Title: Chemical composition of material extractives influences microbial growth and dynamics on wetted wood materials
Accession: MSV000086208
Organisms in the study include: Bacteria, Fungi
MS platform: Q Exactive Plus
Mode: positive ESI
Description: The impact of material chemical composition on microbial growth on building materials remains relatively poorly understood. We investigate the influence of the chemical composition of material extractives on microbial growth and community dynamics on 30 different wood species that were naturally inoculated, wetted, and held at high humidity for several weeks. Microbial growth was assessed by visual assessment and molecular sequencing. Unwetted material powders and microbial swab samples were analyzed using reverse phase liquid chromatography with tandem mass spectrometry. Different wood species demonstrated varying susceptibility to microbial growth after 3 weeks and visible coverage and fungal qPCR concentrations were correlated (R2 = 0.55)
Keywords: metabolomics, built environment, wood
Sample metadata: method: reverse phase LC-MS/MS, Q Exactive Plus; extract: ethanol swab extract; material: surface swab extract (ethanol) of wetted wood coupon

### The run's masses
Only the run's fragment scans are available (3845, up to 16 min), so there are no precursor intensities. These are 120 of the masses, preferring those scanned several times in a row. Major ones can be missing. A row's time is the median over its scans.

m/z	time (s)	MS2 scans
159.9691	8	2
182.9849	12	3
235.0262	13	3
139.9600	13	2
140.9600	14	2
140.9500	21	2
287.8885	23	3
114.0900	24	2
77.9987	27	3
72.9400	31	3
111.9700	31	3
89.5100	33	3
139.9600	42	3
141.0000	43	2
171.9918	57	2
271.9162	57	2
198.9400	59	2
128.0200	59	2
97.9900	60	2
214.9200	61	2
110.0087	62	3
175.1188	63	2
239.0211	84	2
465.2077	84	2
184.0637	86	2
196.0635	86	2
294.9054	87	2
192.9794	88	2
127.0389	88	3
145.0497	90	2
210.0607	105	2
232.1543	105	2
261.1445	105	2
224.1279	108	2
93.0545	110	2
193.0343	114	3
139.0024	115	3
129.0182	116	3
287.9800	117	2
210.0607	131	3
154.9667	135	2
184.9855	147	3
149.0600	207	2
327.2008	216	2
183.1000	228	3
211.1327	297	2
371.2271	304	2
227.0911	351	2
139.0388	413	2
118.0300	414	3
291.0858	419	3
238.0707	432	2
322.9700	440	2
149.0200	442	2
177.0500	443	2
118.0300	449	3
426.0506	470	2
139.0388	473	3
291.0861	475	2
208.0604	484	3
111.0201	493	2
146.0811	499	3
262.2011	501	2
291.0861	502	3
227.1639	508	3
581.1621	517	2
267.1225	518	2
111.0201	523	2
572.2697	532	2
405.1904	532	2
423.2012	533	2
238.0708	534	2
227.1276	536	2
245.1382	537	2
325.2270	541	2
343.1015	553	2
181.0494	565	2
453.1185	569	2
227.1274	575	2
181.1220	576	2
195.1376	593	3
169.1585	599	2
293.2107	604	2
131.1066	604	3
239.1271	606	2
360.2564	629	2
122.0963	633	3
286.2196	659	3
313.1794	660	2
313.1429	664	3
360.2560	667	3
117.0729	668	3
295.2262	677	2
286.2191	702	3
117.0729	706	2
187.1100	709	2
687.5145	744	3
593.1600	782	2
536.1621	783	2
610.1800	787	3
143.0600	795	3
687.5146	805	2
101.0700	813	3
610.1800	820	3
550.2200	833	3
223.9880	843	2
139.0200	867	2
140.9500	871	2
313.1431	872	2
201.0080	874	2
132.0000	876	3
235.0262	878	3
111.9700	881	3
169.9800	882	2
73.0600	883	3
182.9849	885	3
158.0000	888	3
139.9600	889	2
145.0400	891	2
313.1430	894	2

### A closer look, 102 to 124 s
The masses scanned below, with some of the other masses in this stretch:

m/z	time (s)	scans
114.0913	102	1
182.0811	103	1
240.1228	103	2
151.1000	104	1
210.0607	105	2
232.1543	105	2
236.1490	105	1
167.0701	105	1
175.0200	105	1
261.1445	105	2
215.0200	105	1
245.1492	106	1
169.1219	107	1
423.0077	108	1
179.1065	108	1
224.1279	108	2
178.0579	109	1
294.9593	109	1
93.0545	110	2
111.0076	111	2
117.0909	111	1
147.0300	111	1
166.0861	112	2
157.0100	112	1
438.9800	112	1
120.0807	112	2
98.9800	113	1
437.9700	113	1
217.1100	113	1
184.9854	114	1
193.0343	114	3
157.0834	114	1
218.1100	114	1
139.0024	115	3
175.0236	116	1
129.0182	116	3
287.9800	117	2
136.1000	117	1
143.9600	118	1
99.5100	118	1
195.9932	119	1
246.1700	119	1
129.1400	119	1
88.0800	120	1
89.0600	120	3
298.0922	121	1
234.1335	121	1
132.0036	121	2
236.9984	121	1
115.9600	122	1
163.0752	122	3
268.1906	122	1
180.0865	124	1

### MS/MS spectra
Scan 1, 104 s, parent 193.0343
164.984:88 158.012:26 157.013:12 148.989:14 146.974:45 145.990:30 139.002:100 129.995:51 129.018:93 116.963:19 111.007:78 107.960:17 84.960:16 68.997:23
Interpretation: Tentatively Citric acid, O=C(O)CC(O)(CC(=O)O)C(=O)O or a related isomer (C6H8O7, [M+H]+).

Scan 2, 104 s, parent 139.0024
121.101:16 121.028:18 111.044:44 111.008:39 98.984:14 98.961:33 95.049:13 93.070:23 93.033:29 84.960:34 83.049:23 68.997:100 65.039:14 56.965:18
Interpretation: The ion is C6H3O4+. Possibly formed in the source. Much of the strong signal is not assigned to this ion.

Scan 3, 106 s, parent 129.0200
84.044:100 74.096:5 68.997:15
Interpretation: Ion formula probably C5H5O4+. Much of the strong signal is not assigned to this ion.

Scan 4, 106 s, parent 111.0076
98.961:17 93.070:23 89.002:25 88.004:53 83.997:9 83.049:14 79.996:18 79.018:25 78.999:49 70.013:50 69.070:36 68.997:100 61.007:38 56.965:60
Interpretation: Ion formula probably C5H3O3+. Possibly formed in the source. Much of the strong signal is not assigned to this ion.

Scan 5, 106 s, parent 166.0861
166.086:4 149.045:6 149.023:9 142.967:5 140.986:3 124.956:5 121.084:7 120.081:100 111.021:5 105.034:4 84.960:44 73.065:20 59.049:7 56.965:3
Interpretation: [M+H]+ of C9H11NO2, probably Phenylalanine, NC(Cc1ccccc1)C(=O)O.
Annotated peaks: 59.049 = C3H7O+; 73.065 = C4H9O+ (C5H3NO lost); 120.081 = C8H10N+ phenylalanine immonium; 166.086 = C9H12NO2+ precursor
Possible structures for C9H11NO2 [M+H]+ (probability): Phenylalanine, NC(Cc1ccccc1)C(=O)O: 85%; none of these: 15%

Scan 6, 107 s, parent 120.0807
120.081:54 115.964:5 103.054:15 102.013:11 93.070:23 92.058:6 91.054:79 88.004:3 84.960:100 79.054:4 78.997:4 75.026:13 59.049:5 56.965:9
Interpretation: The ion is C8H10N+. Possibly formed in the source.

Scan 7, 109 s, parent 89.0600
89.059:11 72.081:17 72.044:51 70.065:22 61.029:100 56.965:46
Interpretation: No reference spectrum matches. No confident formula. Neutral losses: C2H4 to 61.029. Low-mass fragments fit 61.029 C2H5O2+.

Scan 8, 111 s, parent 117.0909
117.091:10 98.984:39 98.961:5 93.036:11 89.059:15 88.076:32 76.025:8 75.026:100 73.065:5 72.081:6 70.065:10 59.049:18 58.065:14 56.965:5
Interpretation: Likely formula C6H12O2 ([M+H]+, ion C6H13O2+). Much of the strong signal is not assigned to this ion.

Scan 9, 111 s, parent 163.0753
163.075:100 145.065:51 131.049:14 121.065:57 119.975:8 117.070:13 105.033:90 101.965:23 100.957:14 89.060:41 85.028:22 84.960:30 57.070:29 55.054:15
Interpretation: Likely formula C10H10O2 ([M+H]+, ion C10H11O2+).
Annotated peaks: 55.054 = C4H7+; 85.028 = C4H5O2+ (C6H6 lost); 105.033 = C7H5O+ (C3H6O lost); 117.070 = C9H9+ (CH2O2 lost); 121.065 = C8H9O+ (C2H2O lost); 131.049 = C9H7O+ (CH4O lost); 145.065 = C10H9O+ (H2O lost); 163.075 = C10H11O2+ precursor
Possible structures for C10H10O2 [M+H]+ (probability): Benzoylacetone, CC(=O)CC(=O)c1ccccc1: 34%; none of these: 66%

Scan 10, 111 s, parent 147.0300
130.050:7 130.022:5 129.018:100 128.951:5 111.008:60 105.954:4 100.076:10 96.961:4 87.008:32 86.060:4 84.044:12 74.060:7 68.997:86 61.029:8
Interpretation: The ion is C5H7O5+. Possibly formed in the source.
Annotated peaks: 61.029 = C2H5O2+ (C3H2O3 lost); 68.997 = C3HO2+ (C2H6O3 lost); 87.008 = C3H3O3+ (C2H4O2 lost); 111.008 = C5H3O3+ (2 H2O lost); 129.018 = C5H5O4+ (H2O lost)

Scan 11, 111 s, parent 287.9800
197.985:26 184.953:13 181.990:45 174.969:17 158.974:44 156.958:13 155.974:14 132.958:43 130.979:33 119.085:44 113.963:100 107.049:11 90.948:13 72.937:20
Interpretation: Likely inorganic or metal-containing ion.

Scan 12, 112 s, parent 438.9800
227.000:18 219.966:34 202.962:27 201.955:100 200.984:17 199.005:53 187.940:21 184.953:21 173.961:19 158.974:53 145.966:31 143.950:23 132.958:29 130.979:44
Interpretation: Likely inorganic or metal-containing ion.

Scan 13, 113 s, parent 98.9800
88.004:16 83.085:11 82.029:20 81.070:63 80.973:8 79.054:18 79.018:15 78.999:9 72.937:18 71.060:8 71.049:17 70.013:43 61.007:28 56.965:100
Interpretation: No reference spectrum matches. No confident formula.

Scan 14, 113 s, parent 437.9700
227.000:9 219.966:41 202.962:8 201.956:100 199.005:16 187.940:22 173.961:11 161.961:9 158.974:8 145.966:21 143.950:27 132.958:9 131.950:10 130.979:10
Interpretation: Likely inorganic or metal-containing ion.

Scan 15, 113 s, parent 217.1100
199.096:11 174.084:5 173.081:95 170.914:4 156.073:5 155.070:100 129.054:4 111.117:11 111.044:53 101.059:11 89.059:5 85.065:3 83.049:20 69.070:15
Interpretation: Tentatively Lactone G (AA-DEG), O=C1CCCCC(=O)OCCOCCO1 (C10H16O5, [M+H]+).
Annotated peaks: 69.070 = C5H9+; 83.049 = C5H7O+; 89.059 = C4H9O2+; 101.059 = C5H9O2+; 111.044 = C6H7O2+; 111.117 = C8H15+; 129.054 = C6H9O3+ (C4H8O2 lost); 155.070 = C8H11O3+ (C2H6O2 lost); 173.081 = C8H13O4+ (C2H4O lost); 199.096 = C10H15O4+ (H2O lost)
Possible structures (probability): Lactone G (AA-DEG), O=C1CCCCC(=O)OCCOCCO1 as [M+H]+: 66%; bis(2-hydroxyethyl) hexanedioate, O=C(CCCCC(=O)OCCO)OCCO as [M+H-H2O]+: 7%; 6-[2-(2-hydroxyethoxy)ethoxy]-6-oxohexanoic acid, O=C(O)CCCCC(=O)OCCOCCO as [M+H-H2O]+: 6%; none of these: 21%

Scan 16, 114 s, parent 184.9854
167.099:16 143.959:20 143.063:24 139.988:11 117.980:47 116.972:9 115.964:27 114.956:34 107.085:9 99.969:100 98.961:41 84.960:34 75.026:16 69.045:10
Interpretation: The ion is C5H6KO5+. This ion alone may not settle the call. Much of the strong signal is not assigned to this ion.

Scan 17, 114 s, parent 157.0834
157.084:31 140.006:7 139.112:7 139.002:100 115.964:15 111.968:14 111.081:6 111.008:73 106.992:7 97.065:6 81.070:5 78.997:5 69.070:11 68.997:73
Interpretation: Ion formula probably C6H14NaO3+. A better scan would help confirm this. Much of the strong signal is not assigned to this ion.

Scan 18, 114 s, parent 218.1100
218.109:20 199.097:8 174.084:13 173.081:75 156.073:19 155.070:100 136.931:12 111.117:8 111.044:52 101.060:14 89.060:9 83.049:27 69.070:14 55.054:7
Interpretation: Tentatively Lactone G (AA-DEG), O=C1CCCCC(=O)OCCOCCO1 (C10H16O5, [M+H]+). The selected precursor is its M+1 isotope peak.

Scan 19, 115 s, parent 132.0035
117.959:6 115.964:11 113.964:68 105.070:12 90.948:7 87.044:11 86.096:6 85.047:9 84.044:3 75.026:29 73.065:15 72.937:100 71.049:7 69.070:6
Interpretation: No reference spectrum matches. No confident formula.

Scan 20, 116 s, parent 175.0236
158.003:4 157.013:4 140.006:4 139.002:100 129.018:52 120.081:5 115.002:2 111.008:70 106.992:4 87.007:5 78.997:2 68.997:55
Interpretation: Elutes with scan 1, and the two masses fit one molecule, C6H8O7, as [M+H]+ there and [M+H-H2O]+ here. The ion is then C6H7O6+.
Annotated peaks: 68.997 = C3HO2+; 87.007 = C3H3O3+ (C3H4O3 lost); 111.008 = C5H3O3+ (CH2O2 + H2O lost); 129.018 = C5H5O4+ (CH2O2 lost)

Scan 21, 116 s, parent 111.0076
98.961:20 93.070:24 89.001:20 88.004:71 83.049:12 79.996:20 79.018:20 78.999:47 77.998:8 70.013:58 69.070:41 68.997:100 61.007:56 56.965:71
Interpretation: Ion formula probably C5H3O3+. Possibly formed in the source. Much of the strong signal is not assigned to this ion.

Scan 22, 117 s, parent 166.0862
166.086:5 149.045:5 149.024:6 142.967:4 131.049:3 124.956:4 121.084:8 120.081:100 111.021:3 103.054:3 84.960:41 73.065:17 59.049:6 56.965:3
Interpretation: [M+H]+ of C9H11NO2, probably Phenylalanine, NC(Cc1ccccc1)C(=O)O.
Annotated peaks: 59.049 = C3H7O+; 73.065 = C4H9O+ (C5H3NO lost); 120.081 = C8H10N+ phenylalanine immonium; 166.086 = C9H12NO2+ precursor
Possible structures for C9H11NO2 [M+H]+ (probability): Phenylalanine, NC(Cc1ccccc1)C(=O)O: 85%; none of these: 15%

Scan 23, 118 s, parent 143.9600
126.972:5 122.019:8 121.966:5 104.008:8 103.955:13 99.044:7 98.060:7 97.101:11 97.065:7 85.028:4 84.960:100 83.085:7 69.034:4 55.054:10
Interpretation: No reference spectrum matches. No confident formula.

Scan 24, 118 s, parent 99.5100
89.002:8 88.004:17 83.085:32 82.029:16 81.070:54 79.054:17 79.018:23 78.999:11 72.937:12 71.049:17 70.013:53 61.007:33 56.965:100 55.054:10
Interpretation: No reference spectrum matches. No confident formula.

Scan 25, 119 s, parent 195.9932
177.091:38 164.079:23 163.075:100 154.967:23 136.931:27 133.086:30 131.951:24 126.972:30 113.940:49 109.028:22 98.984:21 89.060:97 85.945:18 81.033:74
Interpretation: Likely metal adduct ion.

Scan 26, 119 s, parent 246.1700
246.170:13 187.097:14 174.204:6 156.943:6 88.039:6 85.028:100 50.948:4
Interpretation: Ion formula probably C12H24NO4+.
Annotated peaks: 85.028 = C4H5O2+; 88.039 = C3H6NO2+; 187.097 = C9H15O4+ (C3H9N lost); 246.170 = C12H24NO4+ precursor

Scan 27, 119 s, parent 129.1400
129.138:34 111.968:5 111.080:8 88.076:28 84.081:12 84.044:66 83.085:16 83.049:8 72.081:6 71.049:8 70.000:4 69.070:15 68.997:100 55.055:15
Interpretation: Ion formula probably C7H17N2+. Much of the strong signal is not assigned to this ion.

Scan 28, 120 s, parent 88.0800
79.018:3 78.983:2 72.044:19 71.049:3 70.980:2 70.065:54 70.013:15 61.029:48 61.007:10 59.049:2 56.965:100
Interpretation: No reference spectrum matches. No confident formula.

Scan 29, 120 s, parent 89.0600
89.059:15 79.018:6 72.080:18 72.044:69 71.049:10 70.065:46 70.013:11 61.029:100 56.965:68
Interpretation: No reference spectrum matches. No confident formula. Neutral losses: H2O to 71.049, C2H4 to 61.029. Low-mass fragments fit 61.029 C2H5O2+.

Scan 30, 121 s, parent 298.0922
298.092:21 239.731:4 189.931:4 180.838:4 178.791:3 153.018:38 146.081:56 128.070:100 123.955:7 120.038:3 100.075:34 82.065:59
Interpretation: Likely formula C13H15NO7 ([M+H]+, ion C13H16NO7+).
Annotated peaks: 82.065 = C5H8N+; 100.075 = C5H10NO+; 128.070 = C6H10NO2+; 146.081 = C6H12NO3+; 153.018 = C7H5O4+; 298.092 = C13H16NO7+ precursor

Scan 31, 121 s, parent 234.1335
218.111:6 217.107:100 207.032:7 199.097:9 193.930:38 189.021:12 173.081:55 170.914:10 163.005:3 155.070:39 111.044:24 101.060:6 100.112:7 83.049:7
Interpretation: The ion is C10H20NO5+. Class: Carboxylic acids and derivatives.
Annotated peaks: 83.049 = C5H7O+; 101.060 = C5H9O2+; 111.044 = C6H7O2+; 155.070 = C8H11O3+; 173.081 = C8H13O4+ (C2H7NO lost); 199.097 = C10H15O4+ (H2O + NH3 lost); 217.107 = C10H17O5+ (NH3 lost)

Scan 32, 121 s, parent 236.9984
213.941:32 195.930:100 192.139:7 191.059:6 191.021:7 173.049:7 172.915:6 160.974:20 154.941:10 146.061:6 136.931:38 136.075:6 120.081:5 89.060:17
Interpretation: Likely inorganic or metal-containing ion.

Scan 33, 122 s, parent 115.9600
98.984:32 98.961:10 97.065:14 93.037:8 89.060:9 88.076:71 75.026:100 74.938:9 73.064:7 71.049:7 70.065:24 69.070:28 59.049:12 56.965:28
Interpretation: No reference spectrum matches. No confident formula.

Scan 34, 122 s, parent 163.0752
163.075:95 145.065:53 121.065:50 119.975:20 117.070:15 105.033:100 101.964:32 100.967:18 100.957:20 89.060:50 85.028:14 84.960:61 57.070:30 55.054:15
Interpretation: The ion is C10H11O2+. Possibly formed in the source.

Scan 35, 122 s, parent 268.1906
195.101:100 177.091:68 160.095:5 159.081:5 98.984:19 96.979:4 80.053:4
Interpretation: The ion is C15H26NO3+.
Annotated peaks: 160.095 = C7H14NO3+; 195.101 = C11H15O3+ (C4H11N lost)

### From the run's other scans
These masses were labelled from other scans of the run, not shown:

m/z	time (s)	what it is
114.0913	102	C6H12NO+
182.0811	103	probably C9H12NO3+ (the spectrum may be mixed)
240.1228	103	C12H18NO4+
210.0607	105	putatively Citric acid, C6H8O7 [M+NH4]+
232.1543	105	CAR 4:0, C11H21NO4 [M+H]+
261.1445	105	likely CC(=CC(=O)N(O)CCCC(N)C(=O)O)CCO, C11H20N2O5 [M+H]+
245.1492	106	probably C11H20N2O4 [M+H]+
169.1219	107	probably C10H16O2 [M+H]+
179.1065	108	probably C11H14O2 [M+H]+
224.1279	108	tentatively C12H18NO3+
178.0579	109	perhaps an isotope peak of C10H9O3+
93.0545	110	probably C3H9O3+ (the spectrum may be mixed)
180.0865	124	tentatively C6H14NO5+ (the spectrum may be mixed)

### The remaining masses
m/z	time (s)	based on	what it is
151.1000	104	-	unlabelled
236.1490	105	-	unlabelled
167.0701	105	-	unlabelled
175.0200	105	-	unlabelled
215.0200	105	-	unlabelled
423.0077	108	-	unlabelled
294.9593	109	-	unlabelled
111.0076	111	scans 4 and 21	tentatively C5H3O3+ (the spectrum may be mixed)
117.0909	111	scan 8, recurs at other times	probably C6H12O2 [M+H]+ (the spectrum may be mixed) (perhaps background, or a peak's tail)
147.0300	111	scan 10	C5H7O5+
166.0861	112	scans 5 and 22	likely Phenylalanine, C9H11NO2 [M+H]+
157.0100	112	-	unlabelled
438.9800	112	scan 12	probably an inorganic or metal-containing ion
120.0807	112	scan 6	probably C8H10N+
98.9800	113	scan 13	unlabelled
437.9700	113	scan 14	probably an inorganic or metal-containing ion
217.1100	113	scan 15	tentatively Lactone G (AA-DEG), C10H16O5 [M+H]+, usually a lab contaminant
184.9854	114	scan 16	probably C5H6KO5+ (the spectrum may be mixed)
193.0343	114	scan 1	tentatively Citric acid or an isomer, C6H8O7 [M+H]+
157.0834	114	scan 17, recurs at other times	tentatively C6H14NaO3+ (the spectrum may be mixed) (perhaps background, or a peak's tail)
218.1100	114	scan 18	perhaps an isotope peak of C10H17O5+
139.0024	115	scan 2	probably C6H3O4+ (the spectrum may be mixed)
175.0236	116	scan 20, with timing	probably [M+H-H2O]+ of the molecule that gives 193.0343 (tentatively Citric acid or an isomer)
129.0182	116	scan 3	tentatively C5H5O4+ (the spectrum may be mixed)
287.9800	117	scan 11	probably an inorganic or metal-containing ion
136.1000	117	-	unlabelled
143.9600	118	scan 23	unlabelled
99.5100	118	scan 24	unlabelled
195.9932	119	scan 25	probably a metal adduct ion
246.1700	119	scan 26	tentatively C12H24NO4+
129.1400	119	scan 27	tentatively C7H17N2+ (the spectrum may be mixed)
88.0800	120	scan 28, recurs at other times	unlabelled (perhaps background, or a peak's tail)
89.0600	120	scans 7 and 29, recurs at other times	unlabelled (perhaps background, or a peak's tail)
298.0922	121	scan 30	probably C13H15NO7 [M+H]+
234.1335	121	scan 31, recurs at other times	C10H20NO5+ (perhaps background, or a peak's tail)
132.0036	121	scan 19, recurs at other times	unlabelled (perhaps background, or a peak's tail)
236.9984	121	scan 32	probably an inorganic or metal-containing ion
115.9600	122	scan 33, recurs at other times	unlabelled (perhaps background, or a peak's tail)
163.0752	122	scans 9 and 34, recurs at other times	probably C10H10O2 [M+H]+ (perhaps background, or a peak's tail)
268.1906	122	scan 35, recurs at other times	C15H26NO3+ (perhaps background, or a peak's tail)

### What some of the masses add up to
- At 114 s, 2 masses probably come from one molecule, tentatively Citric acid or an isomer (C6H8O7): 193.0343 [M+H]+ and 175.0236 [M+H-H2O]+.